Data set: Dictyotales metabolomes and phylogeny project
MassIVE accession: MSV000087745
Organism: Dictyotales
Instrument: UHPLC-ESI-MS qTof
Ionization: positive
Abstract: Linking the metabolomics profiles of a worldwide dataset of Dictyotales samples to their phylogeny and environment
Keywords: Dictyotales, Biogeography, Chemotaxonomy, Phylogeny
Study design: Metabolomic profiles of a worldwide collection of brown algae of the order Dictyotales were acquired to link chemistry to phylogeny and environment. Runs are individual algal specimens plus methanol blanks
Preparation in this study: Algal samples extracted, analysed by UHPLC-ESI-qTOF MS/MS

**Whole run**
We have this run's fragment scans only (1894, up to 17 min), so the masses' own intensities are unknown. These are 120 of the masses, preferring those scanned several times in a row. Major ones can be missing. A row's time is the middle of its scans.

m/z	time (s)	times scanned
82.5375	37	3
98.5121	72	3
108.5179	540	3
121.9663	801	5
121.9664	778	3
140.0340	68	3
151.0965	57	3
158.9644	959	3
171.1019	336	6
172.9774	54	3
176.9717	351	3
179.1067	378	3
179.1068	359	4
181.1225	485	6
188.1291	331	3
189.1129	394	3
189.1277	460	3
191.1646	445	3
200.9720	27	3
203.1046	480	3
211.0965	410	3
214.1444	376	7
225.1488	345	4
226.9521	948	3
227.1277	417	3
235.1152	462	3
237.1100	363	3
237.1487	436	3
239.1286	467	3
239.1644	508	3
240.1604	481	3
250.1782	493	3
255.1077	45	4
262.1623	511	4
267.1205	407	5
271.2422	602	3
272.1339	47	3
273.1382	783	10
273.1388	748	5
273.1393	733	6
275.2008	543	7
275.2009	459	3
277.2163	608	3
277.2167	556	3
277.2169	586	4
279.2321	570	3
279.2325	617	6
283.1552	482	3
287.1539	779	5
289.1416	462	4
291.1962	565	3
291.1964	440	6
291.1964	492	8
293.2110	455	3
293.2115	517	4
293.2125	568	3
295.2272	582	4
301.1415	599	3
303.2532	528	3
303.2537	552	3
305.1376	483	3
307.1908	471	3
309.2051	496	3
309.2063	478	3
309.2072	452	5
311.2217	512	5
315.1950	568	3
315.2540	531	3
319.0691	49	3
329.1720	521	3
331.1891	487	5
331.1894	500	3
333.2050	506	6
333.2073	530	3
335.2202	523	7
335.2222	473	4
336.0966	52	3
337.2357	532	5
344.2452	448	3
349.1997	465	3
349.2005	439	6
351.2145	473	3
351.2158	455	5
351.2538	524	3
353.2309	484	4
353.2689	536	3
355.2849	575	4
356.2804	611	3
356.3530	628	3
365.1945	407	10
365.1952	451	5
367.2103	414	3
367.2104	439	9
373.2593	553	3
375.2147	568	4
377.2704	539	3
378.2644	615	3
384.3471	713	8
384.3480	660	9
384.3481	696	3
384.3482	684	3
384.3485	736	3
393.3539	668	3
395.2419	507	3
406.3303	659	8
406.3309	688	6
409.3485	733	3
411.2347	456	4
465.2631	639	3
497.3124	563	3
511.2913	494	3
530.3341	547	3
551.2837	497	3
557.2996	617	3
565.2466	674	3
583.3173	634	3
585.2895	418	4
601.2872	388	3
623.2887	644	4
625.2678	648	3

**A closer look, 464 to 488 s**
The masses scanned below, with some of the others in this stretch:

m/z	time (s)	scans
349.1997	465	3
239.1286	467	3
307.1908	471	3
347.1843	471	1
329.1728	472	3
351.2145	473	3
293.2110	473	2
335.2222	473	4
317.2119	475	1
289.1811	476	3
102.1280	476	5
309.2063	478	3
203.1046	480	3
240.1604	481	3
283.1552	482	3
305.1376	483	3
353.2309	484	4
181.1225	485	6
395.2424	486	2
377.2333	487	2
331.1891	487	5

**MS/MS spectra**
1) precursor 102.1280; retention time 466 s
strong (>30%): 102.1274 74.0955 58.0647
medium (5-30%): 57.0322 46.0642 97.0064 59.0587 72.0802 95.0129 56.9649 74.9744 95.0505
Ion formula C6H16N+; adduct and structure open. This scan alone may not settle the call.

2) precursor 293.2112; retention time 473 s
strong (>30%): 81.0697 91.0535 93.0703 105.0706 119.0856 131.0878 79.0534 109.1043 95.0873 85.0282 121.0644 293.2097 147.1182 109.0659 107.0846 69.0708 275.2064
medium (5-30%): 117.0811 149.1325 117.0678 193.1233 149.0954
Ion formula C18H29O3+; adduct and structure open.
Annotated peaks:
293.2097 = C18H29O3+ (precursor)
193.1233 = C12H17O2+ (C6H12O lost)
149.1325 = C11H17+ (C7H12O3 lost)
149.0954 = C10H13O+ (C8H16O2 lost)
121.0644 = C8H9O+ (C10H20O2 lost)
119.0856 = C9H11+ (C9H18O3 lost)
105.0706 = C8H9+ (C10H20O3 lost)
93.0703 = C7H9+
91.0535 = C7H7+
85.0282 = C4H5O2+
81.0697 = C6H9+
79.0534 = C6H7+
69.0708 = C5H9+

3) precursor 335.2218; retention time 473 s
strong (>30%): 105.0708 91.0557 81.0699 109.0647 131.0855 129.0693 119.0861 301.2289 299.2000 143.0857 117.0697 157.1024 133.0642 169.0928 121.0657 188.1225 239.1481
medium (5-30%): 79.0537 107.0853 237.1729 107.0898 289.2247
Ion formula C20H31O4+; adduct and structure open.
Annotated peaks:
299.2000 = C20H27O2+ (2 H2O lost)
143.0857 = C11H11+ (C9H20O4 lost)
133.0642 = C9H9O+
131.0855 = C10H11+
129.0693 = C10H9+
121.0657 = C8H9O+
119.0861 = C9H11+
117.0697 = C9H9+
109.0647 = C7H9O+
107.0853 = C8H11+
105.0708 = C8H9+
81.0699 = C6H9+
79.0537 = C6H7+

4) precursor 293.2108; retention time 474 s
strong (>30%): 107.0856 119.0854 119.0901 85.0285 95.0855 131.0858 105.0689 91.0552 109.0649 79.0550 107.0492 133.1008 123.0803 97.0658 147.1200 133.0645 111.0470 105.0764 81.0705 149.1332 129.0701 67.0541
Ion formula C18H29O3+; adduct and structure open.
Annotated peaks:
149.1332 = C11H17+ (C7H12O3 lost)
133.1008 = C10H13+ (C8H16O3 lost)
133.0645 = C9H9O+ (C9H20O2 lost)
131.0858 = C10H11+ (C8H18O3 lost)
129.0701 = C10H9+
123.0803 = C8H11O+ (C10H18O2 lost)
119.0854 = C9H11+ (C9H18O3 lost)
109.0649 = C7H9O+ (C11H20O2 lost)
107.0856 = C8H11+ (C10H18O3 lost)
107.0492 = C7H7O+ (C11H22O2 lost)
97.0658 = C6H9O+ (C12H20O2 lost)
95.0855 = C7H11+ (C11H18O3 lost)
91.0552 = C7H7+
85.0285 = C4H5O2+
81.0705 = C6H9+
79.0550 = C6H7+
67.0541 = C5H7+

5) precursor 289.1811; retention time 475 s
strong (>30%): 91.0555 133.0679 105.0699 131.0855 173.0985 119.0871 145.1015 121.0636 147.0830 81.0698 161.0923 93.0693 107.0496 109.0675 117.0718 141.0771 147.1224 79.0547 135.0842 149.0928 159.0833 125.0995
Ion formula C18H25O3+; adduct and structure open. This scan alone may not settle the call.

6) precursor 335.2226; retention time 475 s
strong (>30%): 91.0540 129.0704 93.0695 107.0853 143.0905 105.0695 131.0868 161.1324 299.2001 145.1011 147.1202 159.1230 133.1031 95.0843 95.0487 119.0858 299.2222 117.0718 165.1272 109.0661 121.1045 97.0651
Ion C20H31O4+, likely [M+H]+ of C20H30O4; structure open.

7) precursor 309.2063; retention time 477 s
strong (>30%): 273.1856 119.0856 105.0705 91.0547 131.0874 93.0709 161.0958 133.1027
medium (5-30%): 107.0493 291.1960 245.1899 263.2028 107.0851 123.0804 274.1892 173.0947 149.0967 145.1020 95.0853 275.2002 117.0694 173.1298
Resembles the [M+H-H2O]+ spectrum of FA 18:2;O3 (m/z 311.2217); the precursor differs by -H2. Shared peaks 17, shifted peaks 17. That gives C18H29O4+. The link is tentative.
Annotated peaks:
291.1960 = C18H27O3+ (H2O lost)
273.1856 = C18H25O2+ (2 H2O lost)
161.0958 = C11H13O+ (C7H16O3 lost)
149.0967 = C10H13O+ (C8H16O3 lost)
145.1020 = C11H13+ (C7H16O4 lost)
123.0804 = C8H11O+ (C10H18O3 lost)
119.0856 = C9H11+ (C9H18O4 lost)
117.0694 = C9H9+ (C9H20O4 lost)
107.0851 = C8H11+
107.0493 = C7H7O+
105.0705 = C8H9+
95.0853 = C7H11+
93.0709 = C7H9+
91.0547 = C7H7+

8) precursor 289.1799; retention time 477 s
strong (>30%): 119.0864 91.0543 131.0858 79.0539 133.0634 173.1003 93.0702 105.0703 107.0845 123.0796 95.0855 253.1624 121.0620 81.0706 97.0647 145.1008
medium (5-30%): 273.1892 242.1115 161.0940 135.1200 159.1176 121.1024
Ion formula C18H25O3+; adduct and structure open.

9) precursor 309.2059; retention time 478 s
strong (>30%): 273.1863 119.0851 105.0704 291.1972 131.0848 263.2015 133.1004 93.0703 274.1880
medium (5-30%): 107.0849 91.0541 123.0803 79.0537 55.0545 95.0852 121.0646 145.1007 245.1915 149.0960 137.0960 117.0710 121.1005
Ion formula C18H29O4+; adduct and structure open.
Annotated peaks:
273.1863 = C18H25O2+ (2 H2O lost)
263.2015 = C17H27O2+ (CH2O2 lost)
149.0960 = C10H13O+ (C8H16O3 lost)
145.1007 = C11H13+ (C7H16O4 lost)
137.0960 = C9H13O+ (C9H16O3 lost)
133.1004 = C10H13+ (C8H16O4 lost)
131.0848 = C10H11+ (C8H18O4 lost)
123.0803 = C8H11O+ (C10H18O3 lost)
121.1005 = C9H13+ (C9H16O4 lost)
121.0646 = C8H9O+ (C10H20O3 lost)
119.0851 = C9H11+ (C9H18O4 lost)
117.0710 = C9H9+ (C9H20O4 lost)
107.0849 = C8H11+
105.0704 = C8H9+
95.0852 = C7H11+
93.0703 = C7H9+
91.0541 = C7H7+
79.0537 = C6H7+
55.0545 = C4H7+

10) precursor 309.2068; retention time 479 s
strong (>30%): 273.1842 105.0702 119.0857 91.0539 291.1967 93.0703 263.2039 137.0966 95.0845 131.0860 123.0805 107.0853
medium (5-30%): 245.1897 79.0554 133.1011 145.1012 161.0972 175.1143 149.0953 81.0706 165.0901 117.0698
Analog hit: Dihydroartemisinin | CC1CCC2C(C)C(O)OC3OC4(C)CCC1C32OO4 | [M+H-H2O]+ | delta +42.0470 | +C3H6. (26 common, 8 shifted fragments) Ion formula C18H29O4+. The scaffold is a hypothesis.
Annotated peaks:
291.1967 = C18H27O3+ (H2O lost)
273.1842 = C18H25O2+ (2 H2O lost)
245.1897 = C17H25O+ (CH2O2 + H2O lost)
161.0972 = C11H13O+ (C7H16O3 lost)
149.0953 = C10H13O+ (C8H16O3 lost)
145.1012 = C11H13+ (C7H16O4 lost)
137.0966 = C9H13O+ (C9H16O3 lost)
133.1011 = C10H13+ (C8H16O4 lost)
131.0860 = C10H11+ (C8H18O4 lost)
123.0805 = C8H11O+ (C10H18O3 lost)
119.0857 = C9H11+ (C9H18O4 lost)
117.0698 = C9H9+ (C9H20O4 lost)
107.0853 = C8H11+
105.0702 = C8H9+
93.0703 = C7H9+
91.0539 = C7H7+
81.0706 = C6H9+

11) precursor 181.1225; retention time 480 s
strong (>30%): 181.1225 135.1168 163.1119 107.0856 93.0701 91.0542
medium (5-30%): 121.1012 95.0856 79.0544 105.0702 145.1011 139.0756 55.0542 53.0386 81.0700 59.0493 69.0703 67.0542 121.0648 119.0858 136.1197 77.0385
Neutral formula C11H16O2 ([M+H]+); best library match Dihydroactinidiolide, SMILES CC1(C)CCCC2(C)OC(=O)C=C12.
Annotated peaks:
181.1225 = C11H17O2+ (precursor)
163.1119 = C11H15O+ (H2O lost)
145.1011 = C11H13+ (2 H2O lost)
139.0756 = C8H11O2+ (C3H6 lost)
135.1168 = C10H15+ (CH2O2 lost)
121.1012 = C9H13+ (C2H4O2 lost)
121.0648 = C8H9O+ (C3H8O lost)
119.0858 = C9H11+ (C2H6O2 lost)
107.0856 = C8H11+ (C3H6O2 lost)
105.0702 = C8H9+ (C3H8O2 lost)
95.0856 = C7H11+ (C4H6O2 lost)
93.0701 = C7H9+ (C4H8O2 lost)
91.0542 = C7H7+ (C4H10O2 lost)
81.0700 = C6H9+ (C5H8O2 lost)
79.0544 = C6H7+ (C5H10O2 lost)
77.0385 = C6H5+ (C5H12O2 lost)
69.0703 = C5H9+ (C6H8O2 lost)
67.0542 = C5H7+ (C6H10O2 lost)
59.0493 = C3H7O+ (C8H10O lost)
55.0542 = C4H7+ (C7H10O2 lost)
53.0386 = C4H5+ (C7H12O2 lost)

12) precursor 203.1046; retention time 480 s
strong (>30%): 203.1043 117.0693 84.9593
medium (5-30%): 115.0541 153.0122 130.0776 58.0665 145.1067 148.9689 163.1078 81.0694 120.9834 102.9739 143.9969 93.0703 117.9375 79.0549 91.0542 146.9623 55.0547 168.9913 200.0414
Comes out with scan 11, and the two masses fit one molecule, C11H16O2, as [M+H]+ there and [M+Na]+ here. The ion is then C11H16NaO2+.

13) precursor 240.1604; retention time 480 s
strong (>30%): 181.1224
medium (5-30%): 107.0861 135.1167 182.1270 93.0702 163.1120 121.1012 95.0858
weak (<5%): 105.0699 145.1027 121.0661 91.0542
Ion formula C13H22NO3+; adduct and structure open.
Annotated peaks:
181.1224 = C11H17O2+ (C2H5NO lost)
163.1120 = C11H15O+ (C2H7NO2 lost)
135.1167 = C10H15+ (C3H7NO3 lost)
121.1012 = C9H13+ (C4H9NO3 lost)
107.0861 = C8H11+ (C5H11NO3 lost)
95.0858 = C7H11+ (C6H11NO3 lost)
93.0702 = C7H9+ (C6H13NO3 lost)

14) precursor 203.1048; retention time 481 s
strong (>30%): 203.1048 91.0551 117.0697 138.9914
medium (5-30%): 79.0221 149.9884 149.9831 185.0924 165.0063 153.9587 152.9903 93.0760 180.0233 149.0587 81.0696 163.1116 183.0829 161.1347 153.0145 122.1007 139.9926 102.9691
Appears at about the same time as scan 11, and the two masses fit one molecule, C11H16O2, as [M+H]+ there and [M+Na]+ here. That would make the ion C11H16NaO2+.

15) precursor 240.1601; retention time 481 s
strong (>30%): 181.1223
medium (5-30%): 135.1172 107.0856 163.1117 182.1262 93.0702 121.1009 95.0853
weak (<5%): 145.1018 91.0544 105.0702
Ion formula C13H22NO3+; adduct and structure open.
Annotated peaks:
181.1223 = C11H17O2+ (C2H5NO lost)
163.1117 = C11H15O+ (C2H7NO2 lost)
135.1172 = C10H15+ (C3H7NO3 lost)
121.1009 = C9H13+ (C4H9NO3 lost)
107.0856 = C8H11+ (C5H11NO3 lost)
95.0853 = C7H11+ (C6H11NO3 lost)
93.0702 = C7H9+ (C6H13NO3 lost)

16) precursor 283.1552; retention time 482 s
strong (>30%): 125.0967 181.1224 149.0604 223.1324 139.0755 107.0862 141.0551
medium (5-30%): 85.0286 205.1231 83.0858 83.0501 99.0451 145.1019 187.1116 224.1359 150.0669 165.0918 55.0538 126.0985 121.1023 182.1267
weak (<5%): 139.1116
Ion C15H23O5+, likely [M+H]+ of C15H22O5; structure open.
Annotated peaks:
223.1324 = C13H19O3+ (C2H4O2 lost)
205.1231 = C13H17O2+ (C2H6O3 lost)
187.1116 = C13H15O+
181.1224 = C11H17O2+ (C4H6O3 lost)
165.0918 = C10H13O2+ (C5H10O3 lost)
149.0604 = C9H9O2+ (C6H14O3 lost)
145.1019 = C11H13+ (C4H10O5 lost)
141.0551 = C7H9O3+ (C8H14O2 lost)
139.1116 = C9H15O+ (C6H8O4 lost)
139.0755 = C8H11O2+ (C7H12O3 lost)
125.0967 = C8H13O+ (C7H10O4 lost)
107.0862 = C8H11+ (C7H12O5 lost)
99.0451 = C5H7O2+ (C10H16O3 lost)
85.0286 = C4H5O2+ (C11H18O3 lost)
83.0858 = C6H11+
83.0501 = C5H7O+
55.0538 = C4H7+

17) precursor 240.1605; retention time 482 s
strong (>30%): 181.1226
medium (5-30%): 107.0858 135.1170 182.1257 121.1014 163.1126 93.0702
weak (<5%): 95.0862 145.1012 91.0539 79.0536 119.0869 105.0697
Ion formula C13H22NO3+; adduct and structure open.
Annotated peaks:
181.1226 = C11H17O2+ (C2H5NO lost)
163.1126 = C11H15O+ (C2H7NO2 lost)
135.1170 = C10H15+ (C3H7NO3 lost)
121.1014 = C9H13+ (C4H9NO3 lost)
107.0858 = C8H11+ (C5H11NO3 lost)
95.0862 = C7H11+ (C6H11NO3 lost)
93.0702 = C7H9+ (C6H13NO3 lost)

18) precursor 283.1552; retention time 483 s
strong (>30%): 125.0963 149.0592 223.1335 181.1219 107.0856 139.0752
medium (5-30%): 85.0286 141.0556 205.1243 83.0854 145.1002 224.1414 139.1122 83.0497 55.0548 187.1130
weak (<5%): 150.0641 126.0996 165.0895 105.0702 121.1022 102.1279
Ion C15H23O5+, likely [M+H]+ of C15H22O5; structure open.
Annotated peaks:
223.1335 = C13H19O3+ (C2H4O2 lost)
181.1219 = C11H17O2+ (C4H6O3 lost)
149.0592 = C9H9O2+ (C6H14O3 lost)
141.0556 = C7H9O3+ (C8H14O2 lost)
139.1122 = C9H15O+ (C6H8O4 lost)
139.0752 = C8H11O2+ (C7H12O3 lost)
125.0963 = C8H13O+ (C7H10O4 lost)
107.0856 = C8H11+ (C7H12O5 lost)
105.0702 = C8H9+ (C7H14O5 lost)
85.0286 = C4H5O2+ (C11H18O3 lost)
83.0854 = C6H11+
83.0497 = C5H7O+
55.0548 = C4H7+

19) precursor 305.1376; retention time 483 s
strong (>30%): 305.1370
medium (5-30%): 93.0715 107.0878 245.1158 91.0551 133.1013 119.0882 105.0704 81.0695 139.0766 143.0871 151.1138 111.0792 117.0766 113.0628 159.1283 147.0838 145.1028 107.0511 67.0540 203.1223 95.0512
Appears at about the same time as scan 16, and the two masses fit one molecule, C15H22O5, as [M+H]+ there and [M+Na]+ here. Without that clue: Best ion formula, uncertain: C17H21O5+. This scan alone may not settle the call.

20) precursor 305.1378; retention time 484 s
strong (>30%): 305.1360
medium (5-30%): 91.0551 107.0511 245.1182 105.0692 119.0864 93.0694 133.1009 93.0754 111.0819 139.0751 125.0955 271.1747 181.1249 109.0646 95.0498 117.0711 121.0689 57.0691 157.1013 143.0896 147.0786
Elutes with scan 16, and the two masses fit one molecule, C15H22O5, as [M+H]+ there and [M+Na]+ here. Going by this scan only: Small ions: 157.1013 C12H13+, 133.1009 C10H13+, 109.0646 C7H9O+, 95.0498 C6H7O+, 93.0694 C7H9+.

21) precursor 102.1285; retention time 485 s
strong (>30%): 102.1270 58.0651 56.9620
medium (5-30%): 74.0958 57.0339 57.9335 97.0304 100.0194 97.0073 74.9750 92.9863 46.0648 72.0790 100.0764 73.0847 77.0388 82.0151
Small ions: 74.0958 C4H12N+, 58.0651 C3H8N+, 46.0648 C2H8N+.

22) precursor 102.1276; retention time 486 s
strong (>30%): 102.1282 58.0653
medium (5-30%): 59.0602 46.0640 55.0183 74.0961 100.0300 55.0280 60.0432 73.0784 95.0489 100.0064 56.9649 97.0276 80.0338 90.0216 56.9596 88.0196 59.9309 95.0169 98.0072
Ion C6H16N+, likely [M+H]+ of C6H15N; structure open.

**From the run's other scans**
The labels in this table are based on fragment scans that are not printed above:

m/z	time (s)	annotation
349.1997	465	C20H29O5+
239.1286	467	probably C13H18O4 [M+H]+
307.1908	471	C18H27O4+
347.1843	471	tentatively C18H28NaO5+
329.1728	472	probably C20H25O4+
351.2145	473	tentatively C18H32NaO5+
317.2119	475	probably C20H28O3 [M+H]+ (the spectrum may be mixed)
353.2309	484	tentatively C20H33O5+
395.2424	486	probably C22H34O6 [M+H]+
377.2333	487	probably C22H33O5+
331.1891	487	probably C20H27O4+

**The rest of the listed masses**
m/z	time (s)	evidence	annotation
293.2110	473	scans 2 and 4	C18H29O3+
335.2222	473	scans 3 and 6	probably C20H30O4 [M+H]+
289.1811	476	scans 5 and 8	probably C18H25O3+
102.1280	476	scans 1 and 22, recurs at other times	probably C6H15N [M+H]+ (perhaps background, or a peak's tail)
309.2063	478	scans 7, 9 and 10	C18H29O4+
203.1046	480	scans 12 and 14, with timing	probably [M+Na]+ of the molecule that gives 181.1225 (putatively Dihydroactinidiolide)
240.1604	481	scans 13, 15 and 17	C13H22NO3+
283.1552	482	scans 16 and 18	probably C15H22O5 [M+H]+
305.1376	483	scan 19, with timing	tentatively C17H21O5+, though it may just be [M+Na]+ of the molecule that gives 283.1552 (C15H22O5)
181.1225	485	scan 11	putatively Dihydroactinidiolide, C11H16O2 [M+H]+

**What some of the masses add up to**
- At 485 s, 2 masses probably come from one molecule, putatively Dihydroactinidiolide (C11H16O2): 181.1225 [M+H]+ and 203.1046 [M+Na]+.